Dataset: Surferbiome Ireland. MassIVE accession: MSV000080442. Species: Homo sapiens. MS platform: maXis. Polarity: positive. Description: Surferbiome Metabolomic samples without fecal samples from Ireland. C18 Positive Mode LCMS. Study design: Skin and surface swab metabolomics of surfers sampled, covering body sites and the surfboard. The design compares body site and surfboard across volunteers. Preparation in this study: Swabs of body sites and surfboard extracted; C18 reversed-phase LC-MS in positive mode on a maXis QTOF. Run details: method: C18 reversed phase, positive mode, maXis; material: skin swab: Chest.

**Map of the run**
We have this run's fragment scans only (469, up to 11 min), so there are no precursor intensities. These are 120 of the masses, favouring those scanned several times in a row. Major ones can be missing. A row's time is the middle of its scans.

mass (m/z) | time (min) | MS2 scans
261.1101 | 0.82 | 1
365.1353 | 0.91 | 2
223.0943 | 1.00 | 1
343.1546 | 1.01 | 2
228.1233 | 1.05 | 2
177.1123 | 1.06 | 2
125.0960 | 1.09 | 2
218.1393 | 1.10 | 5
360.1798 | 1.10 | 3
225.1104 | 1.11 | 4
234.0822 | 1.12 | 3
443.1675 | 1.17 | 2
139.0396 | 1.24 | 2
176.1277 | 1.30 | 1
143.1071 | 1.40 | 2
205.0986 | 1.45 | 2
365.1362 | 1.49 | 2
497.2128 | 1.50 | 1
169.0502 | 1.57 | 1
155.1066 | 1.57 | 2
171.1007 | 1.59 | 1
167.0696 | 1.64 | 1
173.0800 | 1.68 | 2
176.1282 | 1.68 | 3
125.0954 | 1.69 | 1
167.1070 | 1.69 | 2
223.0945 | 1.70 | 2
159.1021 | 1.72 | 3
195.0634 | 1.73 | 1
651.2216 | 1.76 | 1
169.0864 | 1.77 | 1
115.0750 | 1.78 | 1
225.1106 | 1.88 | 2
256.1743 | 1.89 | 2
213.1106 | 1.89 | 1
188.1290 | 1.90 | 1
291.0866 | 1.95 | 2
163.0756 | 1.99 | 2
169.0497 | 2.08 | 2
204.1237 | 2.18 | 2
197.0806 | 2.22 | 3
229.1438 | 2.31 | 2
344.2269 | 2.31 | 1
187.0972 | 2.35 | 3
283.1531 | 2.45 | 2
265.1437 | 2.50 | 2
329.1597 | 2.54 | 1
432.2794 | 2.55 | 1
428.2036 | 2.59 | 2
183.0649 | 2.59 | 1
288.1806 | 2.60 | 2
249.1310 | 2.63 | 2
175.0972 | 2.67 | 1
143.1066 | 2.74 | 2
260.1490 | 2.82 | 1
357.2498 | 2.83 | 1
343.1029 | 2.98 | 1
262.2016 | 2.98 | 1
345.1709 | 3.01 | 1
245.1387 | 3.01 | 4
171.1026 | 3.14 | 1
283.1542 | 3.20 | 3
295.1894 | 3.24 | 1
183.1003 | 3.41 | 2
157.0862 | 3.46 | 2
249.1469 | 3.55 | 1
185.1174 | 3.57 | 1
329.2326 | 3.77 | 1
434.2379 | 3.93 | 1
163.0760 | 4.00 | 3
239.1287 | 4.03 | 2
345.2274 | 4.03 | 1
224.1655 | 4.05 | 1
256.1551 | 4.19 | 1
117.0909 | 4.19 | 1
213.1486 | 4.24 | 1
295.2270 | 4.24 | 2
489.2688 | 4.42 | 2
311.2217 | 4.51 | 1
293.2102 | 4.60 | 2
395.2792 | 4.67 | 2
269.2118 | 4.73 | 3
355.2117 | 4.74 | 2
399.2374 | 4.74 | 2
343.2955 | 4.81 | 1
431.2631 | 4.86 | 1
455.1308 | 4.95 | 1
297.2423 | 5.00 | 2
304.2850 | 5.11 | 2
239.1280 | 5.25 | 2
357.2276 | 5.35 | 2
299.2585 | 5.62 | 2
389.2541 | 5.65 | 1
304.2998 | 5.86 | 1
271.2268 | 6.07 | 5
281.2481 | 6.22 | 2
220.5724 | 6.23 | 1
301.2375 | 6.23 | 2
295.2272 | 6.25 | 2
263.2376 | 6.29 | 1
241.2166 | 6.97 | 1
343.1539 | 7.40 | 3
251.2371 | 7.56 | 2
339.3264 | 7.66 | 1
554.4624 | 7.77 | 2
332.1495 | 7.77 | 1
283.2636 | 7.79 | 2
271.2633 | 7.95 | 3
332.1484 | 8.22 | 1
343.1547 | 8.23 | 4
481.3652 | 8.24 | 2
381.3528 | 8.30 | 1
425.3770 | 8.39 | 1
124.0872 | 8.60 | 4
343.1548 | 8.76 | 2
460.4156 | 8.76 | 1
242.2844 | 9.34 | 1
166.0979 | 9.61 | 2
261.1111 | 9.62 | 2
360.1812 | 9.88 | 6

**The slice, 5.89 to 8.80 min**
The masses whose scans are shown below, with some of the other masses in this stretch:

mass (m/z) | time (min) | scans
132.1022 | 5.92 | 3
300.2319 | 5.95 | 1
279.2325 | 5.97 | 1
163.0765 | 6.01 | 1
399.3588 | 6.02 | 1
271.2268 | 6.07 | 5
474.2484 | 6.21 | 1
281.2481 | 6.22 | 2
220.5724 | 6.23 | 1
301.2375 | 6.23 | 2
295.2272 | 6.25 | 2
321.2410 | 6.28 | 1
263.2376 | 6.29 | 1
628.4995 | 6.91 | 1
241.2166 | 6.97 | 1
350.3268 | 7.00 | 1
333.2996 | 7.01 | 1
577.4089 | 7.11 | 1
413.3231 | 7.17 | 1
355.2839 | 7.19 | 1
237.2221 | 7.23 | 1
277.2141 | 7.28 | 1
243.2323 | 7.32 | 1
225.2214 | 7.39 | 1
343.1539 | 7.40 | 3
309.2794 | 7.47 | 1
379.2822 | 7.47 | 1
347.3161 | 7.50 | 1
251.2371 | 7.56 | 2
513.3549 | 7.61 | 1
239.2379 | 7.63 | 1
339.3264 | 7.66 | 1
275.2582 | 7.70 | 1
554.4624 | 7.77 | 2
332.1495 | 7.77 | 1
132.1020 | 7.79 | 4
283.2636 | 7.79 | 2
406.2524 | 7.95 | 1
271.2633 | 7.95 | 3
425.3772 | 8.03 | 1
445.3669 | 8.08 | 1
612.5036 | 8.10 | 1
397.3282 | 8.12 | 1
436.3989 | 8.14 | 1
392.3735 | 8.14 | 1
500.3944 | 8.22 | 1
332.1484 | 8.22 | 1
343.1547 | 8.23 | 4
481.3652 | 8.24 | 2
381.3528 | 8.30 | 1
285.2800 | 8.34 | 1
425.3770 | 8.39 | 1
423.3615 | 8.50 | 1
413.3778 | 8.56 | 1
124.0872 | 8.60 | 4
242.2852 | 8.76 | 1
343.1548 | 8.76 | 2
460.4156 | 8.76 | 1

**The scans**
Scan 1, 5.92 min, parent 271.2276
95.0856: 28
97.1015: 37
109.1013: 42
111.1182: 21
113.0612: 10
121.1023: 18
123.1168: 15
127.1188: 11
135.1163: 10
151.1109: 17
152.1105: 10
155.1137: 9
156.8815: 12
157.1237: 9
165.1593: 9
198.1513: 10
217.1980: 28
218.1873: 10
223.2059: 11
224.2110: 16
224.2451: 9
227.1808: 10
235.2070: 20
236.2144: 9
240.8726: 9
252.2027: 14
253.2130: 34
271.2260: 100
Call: The ion is C16H31O3+.

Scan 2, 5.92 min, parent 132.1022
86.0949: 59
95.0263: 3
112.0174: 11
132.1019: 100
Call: The ion is C6H14NO2+. This scan alone may not settle the call.

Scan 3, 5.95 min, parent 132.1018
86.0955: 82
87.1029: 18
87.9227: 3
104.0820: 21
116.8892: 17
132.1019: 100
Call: Tentatively Leucine, CC(C)CC(N)C(=O)O or a related isomer (C6H13NO2, [M+H]+). This scan alone may not settle the call.
Assigned peaks:
  132.1019 C6H14NO2+ precursor
  86.0955 C5H12N+ loss of CH2O2

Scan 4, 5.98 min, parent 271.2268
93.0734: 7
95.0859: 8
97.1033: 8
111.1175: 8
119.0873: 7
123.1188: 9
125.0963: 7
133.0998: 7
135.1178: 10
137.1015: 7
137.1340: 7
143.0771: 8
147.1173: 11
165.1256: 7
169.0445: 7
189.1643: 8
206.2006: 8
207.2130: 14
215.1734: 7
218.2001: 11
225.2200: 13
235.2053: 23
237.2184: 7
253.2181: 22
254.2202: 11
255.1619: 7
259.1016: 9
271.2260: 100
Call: The ion is C16H31O3+.

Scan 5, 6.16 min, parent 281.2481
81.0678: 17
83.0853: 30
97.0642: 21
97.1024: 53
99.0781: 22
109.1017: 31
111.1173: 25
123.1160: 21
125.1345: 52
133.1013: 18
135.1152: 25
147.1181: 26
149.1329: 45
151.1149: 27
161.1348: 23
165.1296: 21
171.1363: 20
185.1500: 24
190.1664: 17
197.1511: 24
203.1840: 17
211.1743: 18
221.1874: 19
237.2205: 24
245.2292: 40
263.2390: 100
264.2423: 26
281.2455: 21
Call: The ion is C18H33O2+. This scan alone may not settle the call.

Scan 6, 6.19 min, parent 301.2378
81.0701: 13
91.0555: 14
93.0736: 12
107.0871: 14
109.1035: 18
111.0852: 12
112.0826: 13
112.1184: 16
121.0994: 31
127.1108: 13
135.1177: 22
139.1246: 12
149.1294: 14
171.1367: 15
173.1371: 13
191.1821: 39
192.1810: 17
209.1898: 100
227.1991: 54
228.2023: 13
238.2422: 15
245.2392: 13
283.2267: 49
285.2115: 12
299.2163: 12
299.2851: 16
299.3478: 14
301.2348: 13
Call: A weak lead: MG 14:1, C17H32O4, [M+H]+. Much of the strong signal is not assigned to this ion.

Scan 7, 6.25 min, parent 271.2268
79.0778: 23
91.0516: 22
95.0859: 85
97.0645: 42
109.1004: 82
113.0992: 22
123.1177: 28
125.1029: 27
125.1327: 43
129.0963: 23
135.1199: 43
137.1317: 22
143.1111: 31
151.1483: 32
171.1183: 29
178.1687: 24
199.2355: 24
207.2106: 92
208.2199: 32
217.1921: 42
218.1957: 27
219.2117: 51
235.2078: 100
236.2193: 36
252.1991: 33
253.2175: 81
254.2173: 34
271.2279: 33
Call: The ion is C16H31O3+.

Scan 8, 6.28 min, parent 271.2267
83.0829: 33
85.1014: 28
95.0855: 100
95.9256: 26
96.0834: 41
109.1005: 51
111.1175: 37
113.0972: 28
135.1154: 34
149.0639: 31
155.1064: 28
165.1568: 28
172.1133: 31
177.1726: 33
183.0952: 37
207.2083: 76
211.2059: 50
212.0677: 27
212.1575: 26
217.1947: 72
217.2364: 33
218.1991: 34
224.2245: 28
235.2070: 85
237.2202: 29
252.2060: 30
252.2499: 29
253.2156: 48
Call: The ion is C16H31O3+. Much of the strong signal is not assigned to this ion.

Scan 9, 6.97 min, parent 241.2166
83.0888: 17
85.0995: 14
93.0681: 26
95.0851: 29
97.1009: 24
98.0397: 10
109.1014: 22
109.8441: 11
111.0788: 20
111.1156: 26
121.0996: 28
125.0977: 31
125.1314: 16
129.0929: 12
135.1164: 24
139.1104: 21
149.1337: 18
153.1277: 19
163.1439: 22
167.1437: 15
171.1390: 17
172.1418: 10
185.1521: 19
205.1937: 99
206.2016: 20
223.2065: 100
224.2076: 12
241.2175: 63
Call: The ion is C15H29O2+. This ion alone may not settle the call.

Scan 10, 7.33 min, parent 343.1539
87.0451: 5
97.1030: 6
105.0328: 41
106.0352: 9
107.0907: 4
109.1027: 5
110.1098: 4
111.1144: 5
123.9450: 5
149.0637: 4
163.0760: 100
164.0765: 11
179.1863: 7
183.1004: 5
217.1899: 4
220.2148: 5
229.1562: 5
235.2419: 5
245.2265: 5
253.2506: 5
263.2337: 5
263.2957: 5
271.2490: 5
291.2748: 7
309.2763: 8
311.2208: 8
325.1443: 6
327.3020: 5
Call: Tentatively Di(propylene glycol) dibenzoate, CC(COCC(C)OC(=O)c1ccccc1)OC(=O)c1ccccc1 (C20H22O5, [M+H]+).
Structure candidates for C20H22O5 [M+H]+, most likely first:
  Di(propylene glycol) dibenzoate, CC(COCC(C)OC(=O)c1ccccc1)OC(=O)c1ccccc1 (0.54)
  2-(2-benzoyloxypropoxy)propyl benzoate, CC(COC(=O)c1ccccc1)OCC(C)OC(=O)c1ccccc1 (0.08)
  3-(3-benzoyloxypropoxy)propyl benzoate, O=C(OCCCOCCCOC(=O)c1ccccc1)c1ccccc1 (0.06)
  other (0.32)
Assigned peaks:
  325.1443 C20H21O4+ loss of H2O
  163.0760 C10H11O2+
  105.0328 C7H5O+
  87.0451 C4H7O2+

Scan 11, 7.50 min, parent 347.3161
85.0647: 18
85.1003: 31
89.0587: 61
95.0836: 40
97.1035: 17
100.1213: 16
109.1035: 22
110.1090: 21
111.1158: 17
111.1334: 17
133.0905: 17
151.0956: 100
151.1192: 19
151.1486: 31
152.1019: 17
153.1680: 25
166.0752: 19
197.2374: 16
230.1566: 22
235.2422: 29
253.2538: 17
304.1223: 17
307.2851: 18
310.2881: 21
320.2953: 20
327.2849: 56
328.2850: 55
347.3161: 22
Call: Ion formula probably C20H43O4+. Much of the strong signal is not assigned to this ion.

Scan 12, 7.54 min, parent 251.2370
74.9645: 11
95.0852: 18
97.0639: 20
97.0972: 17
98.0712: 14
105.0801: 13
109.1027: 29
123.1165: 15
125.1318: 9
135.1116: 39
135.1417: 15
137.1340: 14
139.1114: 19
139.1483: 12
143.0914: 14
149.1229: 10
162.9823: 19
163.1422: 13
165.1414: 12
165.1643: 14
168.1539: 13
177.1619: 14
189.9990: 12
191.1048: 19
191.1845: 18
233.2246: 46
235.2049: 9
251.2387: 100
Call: The ion is C17H31O+. This scan alone may not settle the call.

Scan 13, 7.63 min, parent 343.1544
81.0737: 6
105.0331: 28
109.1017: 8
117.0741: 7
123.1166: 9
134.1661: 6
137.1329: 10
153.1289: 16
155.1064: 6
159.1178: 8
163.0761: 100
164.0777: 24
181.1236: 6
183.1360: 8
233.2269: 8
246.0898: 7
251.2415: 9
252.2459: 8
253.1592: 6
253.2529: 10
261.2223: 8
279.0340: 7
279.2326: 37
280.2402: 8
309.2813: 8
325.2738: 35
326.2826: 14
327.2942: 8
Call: Tentatively Di(propylene glycol) dibenzoate, CC(COCC(C)OC(=O)c1ccccc1)OC(=O)c1ccccc1 or a related isomer (C20H22O5, [M+H]+).
Structure candidates for C20H22O5 [M+H]+, most likely first:
  Di(propylene glycol) dibenzoate, CC(COCC(C)OC(=O)c1ccccc1)OC(=O)c1ccccc1 (0.43)
  3-(3-benzoyloxypropoxy)propyl benzoate, O=C(OCCCOCCCOC(=O)c1ccccc1)c1ccccc1 (0.08)
  2-(2-benzoyloxypropoxy)propyl benzoate, CC(COC(=O)c1ccccc1)OCC(C)OC(=O)c1ccccc1 (0.07)
  other (0.42)
Assigned peaks:
  253.1592 C18H21O+ loss of C2H2O4
  163.0761 C10H11O2+
  159.1178 C12H15+
  155.1064 C9H15O2+
  137.1329 C10H17+
  123.1166 C9H15+
  109.1017 C8H13+
  105.0331 C7H5O+

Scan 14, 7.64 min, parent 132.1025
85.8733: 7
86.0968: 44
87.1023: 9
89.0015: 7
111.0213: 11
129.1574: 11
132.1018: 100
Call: The ion is C6H14NO2+. This scan alone may not settle the call.

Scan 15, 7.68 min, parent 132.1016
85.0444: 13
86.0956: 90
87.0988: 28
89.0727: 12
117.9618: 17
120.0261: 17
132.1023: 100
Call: Likely formula C6H13NO2 ([M+H]+, ion C6H14NO2+). This scan alone may not settle the call.
Structure candidates for C6H13NO2 [M+H]+, most likely first:
  Leucine, CC(C)CC(N)C(=O)O (0.45)
  Isoleucine, CCC(C)C(N)C(=O)O (0.09)
  other (0.46)
Assigned peaks:
  132.1023 C6H14NO2+ precursor
  86.0956 C5H12N+ loss of CH2O2

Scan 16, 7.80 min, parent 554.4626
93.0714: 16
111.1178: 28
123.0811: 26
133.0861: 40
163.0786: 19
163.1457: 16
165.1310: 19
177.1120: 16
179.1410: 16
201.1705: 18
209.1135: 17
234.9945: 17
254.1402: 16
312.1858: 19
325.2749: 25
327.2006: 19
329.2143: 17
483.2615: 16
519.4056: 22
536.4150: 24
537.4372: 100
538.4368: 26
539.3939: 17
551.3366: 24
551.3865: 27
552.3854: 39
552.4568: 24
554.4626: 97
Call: The ion is C29H64NO8+. This scan alone may not settle the call. Much of the strong signal is not assigned to this ion.

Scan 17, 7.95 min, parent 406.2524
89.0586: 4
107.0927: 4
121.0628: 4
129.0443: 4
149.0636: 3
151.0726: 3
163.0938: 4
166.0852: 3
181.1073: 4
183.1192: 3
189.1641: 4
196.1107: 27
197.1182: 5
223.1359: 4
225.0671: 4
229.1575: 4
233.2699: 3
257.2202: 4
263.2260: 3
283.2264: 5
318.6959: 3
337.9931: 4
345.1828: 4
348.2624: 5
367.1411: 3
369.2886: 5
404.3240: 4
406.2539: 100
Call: Fragments with one fitting formula: 129.0443 C8H5N2+.

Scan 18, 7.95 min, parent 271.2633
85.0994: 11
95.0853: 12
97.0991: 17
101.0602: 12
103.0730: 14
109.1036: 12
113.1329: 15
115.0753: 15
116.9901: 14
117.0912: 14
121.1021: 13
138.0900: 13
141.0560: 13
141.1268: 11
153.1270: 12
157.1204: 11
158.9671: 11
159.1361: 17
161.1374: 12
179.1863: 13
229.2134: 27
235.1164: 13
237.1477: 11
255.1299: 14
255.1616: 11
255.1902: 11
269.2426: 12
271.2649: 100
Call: Ion formula probably C17H35O2+. Much of the strong signal is not assigned to this ion.

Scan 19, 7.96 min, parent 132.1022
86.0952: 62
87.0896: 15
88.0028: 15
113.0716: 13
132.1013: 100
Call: The ion is C6H14NO2+. This scan alone may not settle the call.

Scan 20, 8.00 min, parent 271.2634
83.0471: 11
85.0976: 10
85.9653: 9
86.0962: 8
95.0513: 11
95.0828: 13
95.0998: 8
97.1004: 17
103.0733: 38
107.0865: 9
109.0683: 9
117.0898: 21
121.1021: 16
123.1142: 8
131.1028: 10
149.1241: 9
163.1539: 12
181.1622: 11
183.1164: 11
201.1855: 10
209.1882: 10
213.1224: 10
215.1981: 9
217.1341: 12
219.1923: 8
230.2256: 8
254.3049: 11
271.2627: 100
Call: Fragments with one fitting formula: 97.1004 C7H13+.

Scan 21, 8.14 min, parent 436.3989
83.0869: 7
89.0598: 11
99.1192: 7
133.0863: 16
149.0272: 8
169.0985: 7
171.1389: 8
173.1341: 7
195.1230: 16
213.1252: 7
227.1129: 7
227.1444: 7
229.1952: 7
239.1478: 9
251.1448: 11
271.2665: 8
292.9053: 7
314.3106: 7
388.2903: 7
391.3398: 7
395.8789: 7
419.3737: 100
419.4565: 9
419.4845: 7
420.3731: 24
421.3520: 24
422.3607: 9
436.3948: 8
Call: Tentatively 2-[2-[2-(2-hexadecoxyethoxy)ethoxy]ethoxy]ethanol, CCCCCCCCCCCCCCCCOCCOCCOCCOCCO or a related isomer (C24H50O5, [M+NH4]+).
Assigned peaks:
  436.3948 C24H54NO5+ precursor
  419.3737 C24H51O5+ loss of NH3
  391.3398 C22H47O5+ loss of C2H7N
  229.1952 C17H25+
  195.1230 C8H19O5+
  171.1389 C10H19O2+

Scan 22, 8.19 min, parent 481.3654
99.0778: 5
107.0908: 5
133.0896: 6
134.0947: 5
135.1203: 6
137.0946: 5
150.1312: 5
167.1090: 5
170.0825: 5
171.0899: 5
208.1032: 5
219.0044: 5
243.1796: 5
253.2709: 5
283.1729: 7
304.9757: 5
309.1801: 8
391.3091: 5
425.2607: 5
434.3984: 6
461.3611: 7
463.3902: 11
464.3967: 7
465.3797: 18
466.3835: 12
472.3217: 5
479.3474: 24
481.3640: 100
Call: The ion is C30H50NaO3+. This ion alone may not settle the call.

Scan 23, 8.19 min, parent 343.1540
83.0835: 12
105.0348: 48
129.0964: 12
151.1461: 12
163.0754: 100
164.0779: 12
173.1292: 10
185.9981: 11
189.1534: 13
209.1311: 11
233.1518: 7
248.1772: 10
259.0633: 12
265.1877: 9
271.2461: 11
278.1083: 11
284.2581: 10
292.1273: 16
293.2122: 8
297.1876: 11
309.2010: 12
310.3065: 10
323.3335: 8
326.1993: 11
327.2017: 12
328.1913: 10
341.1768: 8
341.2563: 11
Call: Likely Di(propylene glycol) dibenzoate, CC(COCC(C)OC(=O)c1ccccc1)OC(=O)c1ccccc1 or a close isomer (C20H22O5, [M+H]+). Much of the strong signal is not assigned to this ion.

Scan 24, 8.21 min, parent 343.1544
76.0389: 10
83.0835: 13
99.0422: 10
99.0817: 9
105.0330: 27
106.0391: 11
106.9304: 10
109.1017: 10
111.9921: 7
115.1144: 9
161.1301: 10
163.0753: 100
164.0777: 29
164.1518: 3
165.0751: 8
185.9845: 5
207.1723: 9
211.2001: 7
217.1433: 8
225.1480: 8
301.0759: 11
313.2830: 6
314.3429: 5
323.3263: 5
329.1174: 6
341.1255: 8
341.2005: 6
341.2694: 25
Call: Likely Di(propylene glycol) dibenzoate, CC(COCC(C)OC(=O)c1ccccc1)OC(=O)c1ccccc1 or a close isomer (C20H22O5, [M+H]+).
Structure candidates for C20H22O5 [M+H]+, most likely first:
  Di(propylene glycol) dibenzoate, CC(COCC(C)OC(=O)c1ccccc1)OC(=O)c1ccccc1 (0.43)
  2-(2-benzoyloxypropoxy)propyl benzoate, CC(COC(=O)c1ccccc1)OCC(C)OC(=O)c1ccccc1 (0.06)
  3-(3-benzoyloxypropoxy)propyl benzoate, O=C(OCCCOCCCOC(=O)c1ccccc1)c1ccccc1 (0.05)
  other (0.46)
Assigned peaks:
  165.0751 C6H13O5+
  163.0753 C10H11O2+
  109.1017 C8H13+
  105.0330 C7H5O+

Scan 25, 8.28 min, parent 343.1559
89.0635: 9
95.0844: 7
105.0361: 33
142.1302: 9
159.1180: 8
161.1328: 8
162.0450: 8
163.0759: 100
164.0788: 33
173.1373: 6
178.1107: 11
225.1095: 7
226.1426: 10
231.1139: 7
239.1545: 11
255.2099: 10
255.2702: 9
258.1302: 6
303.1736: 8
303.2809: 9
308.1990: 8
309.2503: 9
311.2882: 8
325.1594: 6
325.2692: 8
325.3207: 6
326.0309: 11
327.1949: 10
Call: Likely Di(propylene glycol) dibenzoate, CC(COCC(C)OC(=O)c1ccccc1)OC(=O)c1ccccc1 or a close isomer (C20H22O5, [M+H]+). Much of the strong signal is not assigned to this ion.

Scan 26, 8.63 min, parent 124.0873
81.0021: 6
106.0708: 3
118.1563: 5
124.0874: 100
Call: The ion is C6H10N3+. This scan alone may not settle the call.

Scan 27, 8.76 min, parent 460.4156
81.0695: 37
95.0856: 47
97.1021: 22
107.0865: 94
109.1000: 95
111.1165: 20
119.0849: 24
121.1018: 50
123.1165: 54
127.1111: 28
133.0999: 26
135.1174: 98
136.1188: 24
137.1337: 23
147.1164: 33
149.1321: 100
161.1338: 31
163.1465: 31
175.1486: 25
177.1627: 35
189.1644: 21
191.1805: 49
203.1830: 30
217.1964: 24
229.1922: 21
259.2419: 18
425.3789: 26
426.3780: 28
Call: The ion is C30H54NO2+.
Assigned peaks:
  425.3789 C30H49O+ loss of H2O + NH3
  259.2419 C19H31+
  217.1964 C16H25+
  191.1805 C14H23+
  189.1644 C14H21+
  177.1627 C13H21+
  175.1486 C13H19+
  149.1321 C11H17+
  147.1164 C11H15+
  135.1174 C10H15+
  127.1111 C8H15O+
  123.1165 C9H15+
  121.1018 C9H13+
  119.0849 C9H11+
  111.1165 C8H15+
  107.0865 C8H11+
  97.1021 C7H13+
  95.0856 C7H11+
  81.0695 C6H9+

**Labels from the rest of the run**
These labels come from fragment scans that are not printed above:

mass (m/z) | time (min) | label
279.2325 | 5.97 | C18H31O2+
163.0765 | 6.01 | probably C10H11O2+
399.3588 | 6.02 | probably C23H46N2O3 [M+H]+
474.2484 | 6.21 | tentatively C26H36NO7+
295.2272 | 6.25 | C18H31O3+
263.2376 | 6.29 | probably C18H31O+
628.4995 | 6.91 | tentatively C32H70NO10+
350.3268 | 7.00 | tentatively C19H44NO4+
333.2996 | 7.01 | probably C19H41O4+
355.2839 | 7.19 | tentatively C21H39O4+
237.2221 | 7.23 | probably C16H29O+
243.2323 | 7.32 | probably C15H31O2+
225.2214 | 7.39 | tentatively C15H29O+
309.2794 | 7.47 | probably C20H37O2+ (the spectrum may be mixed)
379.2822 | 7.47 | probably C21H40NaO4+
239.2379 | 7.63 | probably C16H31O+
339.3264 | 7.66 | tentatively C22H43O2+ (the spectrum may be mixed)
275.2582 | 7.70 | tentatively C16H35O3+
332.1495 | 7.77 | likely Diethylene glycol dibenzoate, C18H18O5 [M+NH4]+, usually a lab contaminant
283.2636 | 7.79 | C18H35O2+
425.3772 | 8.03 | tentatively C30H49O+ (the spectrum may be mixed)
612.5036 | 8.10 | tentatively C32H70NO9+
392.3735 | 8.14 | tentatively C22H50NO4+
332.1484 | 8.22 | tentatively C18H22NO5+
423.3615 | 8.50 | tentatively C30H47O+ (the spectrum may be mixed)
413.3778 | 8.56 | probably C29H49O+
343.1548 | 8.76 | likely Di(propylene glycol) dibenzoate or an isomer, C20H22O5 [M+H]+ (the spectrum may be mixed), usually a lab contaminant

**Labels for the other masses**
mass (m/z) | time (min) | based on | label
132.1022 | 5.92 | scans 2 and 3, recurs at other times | tentatively Leucine or an isomer, C6H13NO2 [M+H]+ (perhaps background, or a peak's tail)
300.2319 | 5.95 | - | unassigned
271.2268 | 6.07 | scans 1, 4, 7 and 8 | probably C16H31O3+
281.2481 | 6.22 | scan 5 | probably C18H33O2+
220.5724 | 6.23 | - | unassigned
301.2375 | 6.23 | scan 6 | tentatively MG 14:1, C17H32O4 [M+H]+ (the spectrum may be mixed)
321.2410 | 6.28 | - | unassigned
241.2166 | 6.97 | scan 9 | probably C15H29O2+
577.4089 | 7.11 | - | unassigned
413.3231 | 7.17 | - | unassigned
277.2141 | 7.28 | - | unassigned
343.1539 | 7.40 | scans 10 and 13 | tentatively Di(propylene glycol) dibenzoate, C20H22O5 [M+H]+, usually a lab contaminant
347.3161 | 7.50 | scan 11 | tentatively C20H43O4+ (the spectrum may be mixed)
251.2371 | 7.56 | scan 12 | probably C17H31O+
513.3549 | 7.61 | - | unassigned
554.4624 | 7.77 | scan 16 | probably C29H64NO8+ (the spectrum may be mixed)
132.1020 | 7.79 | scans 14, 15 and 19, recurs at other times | probably C6H13NO2 [M+H]+ (perhaps background, or a peak's tail)
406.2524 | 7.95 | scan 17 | unassigned
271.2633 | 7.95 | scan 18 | tentatively C17H35O2+ (the spectrum may be mixed)
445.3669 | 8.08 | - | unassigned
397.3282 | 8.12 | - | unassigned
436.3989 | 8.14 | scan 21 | tentatively 2-[2-[2-(2-hexadecoxyethoxy)ethoxy]ethoxy]ethanol or an isomer, C24H50O5 [M+NH4]+, usually a lab contaminant
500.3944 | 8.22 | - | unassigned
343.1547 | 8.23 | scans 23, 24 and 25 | likely Di(propylene glycol) dibenzoate or an isomer, C20H22O5 [M+H]+ (the spectrum may be mixed), usually a lab contaminant
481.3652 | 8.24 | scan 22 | probably C30H50NaO3+
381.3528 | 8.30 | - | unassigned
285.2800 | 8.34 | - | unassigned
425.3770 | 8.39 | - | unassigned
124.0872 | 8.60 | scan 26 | probably C6H10N3+
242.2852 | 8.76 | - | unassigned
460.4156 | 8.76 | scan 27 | C30H54NO2+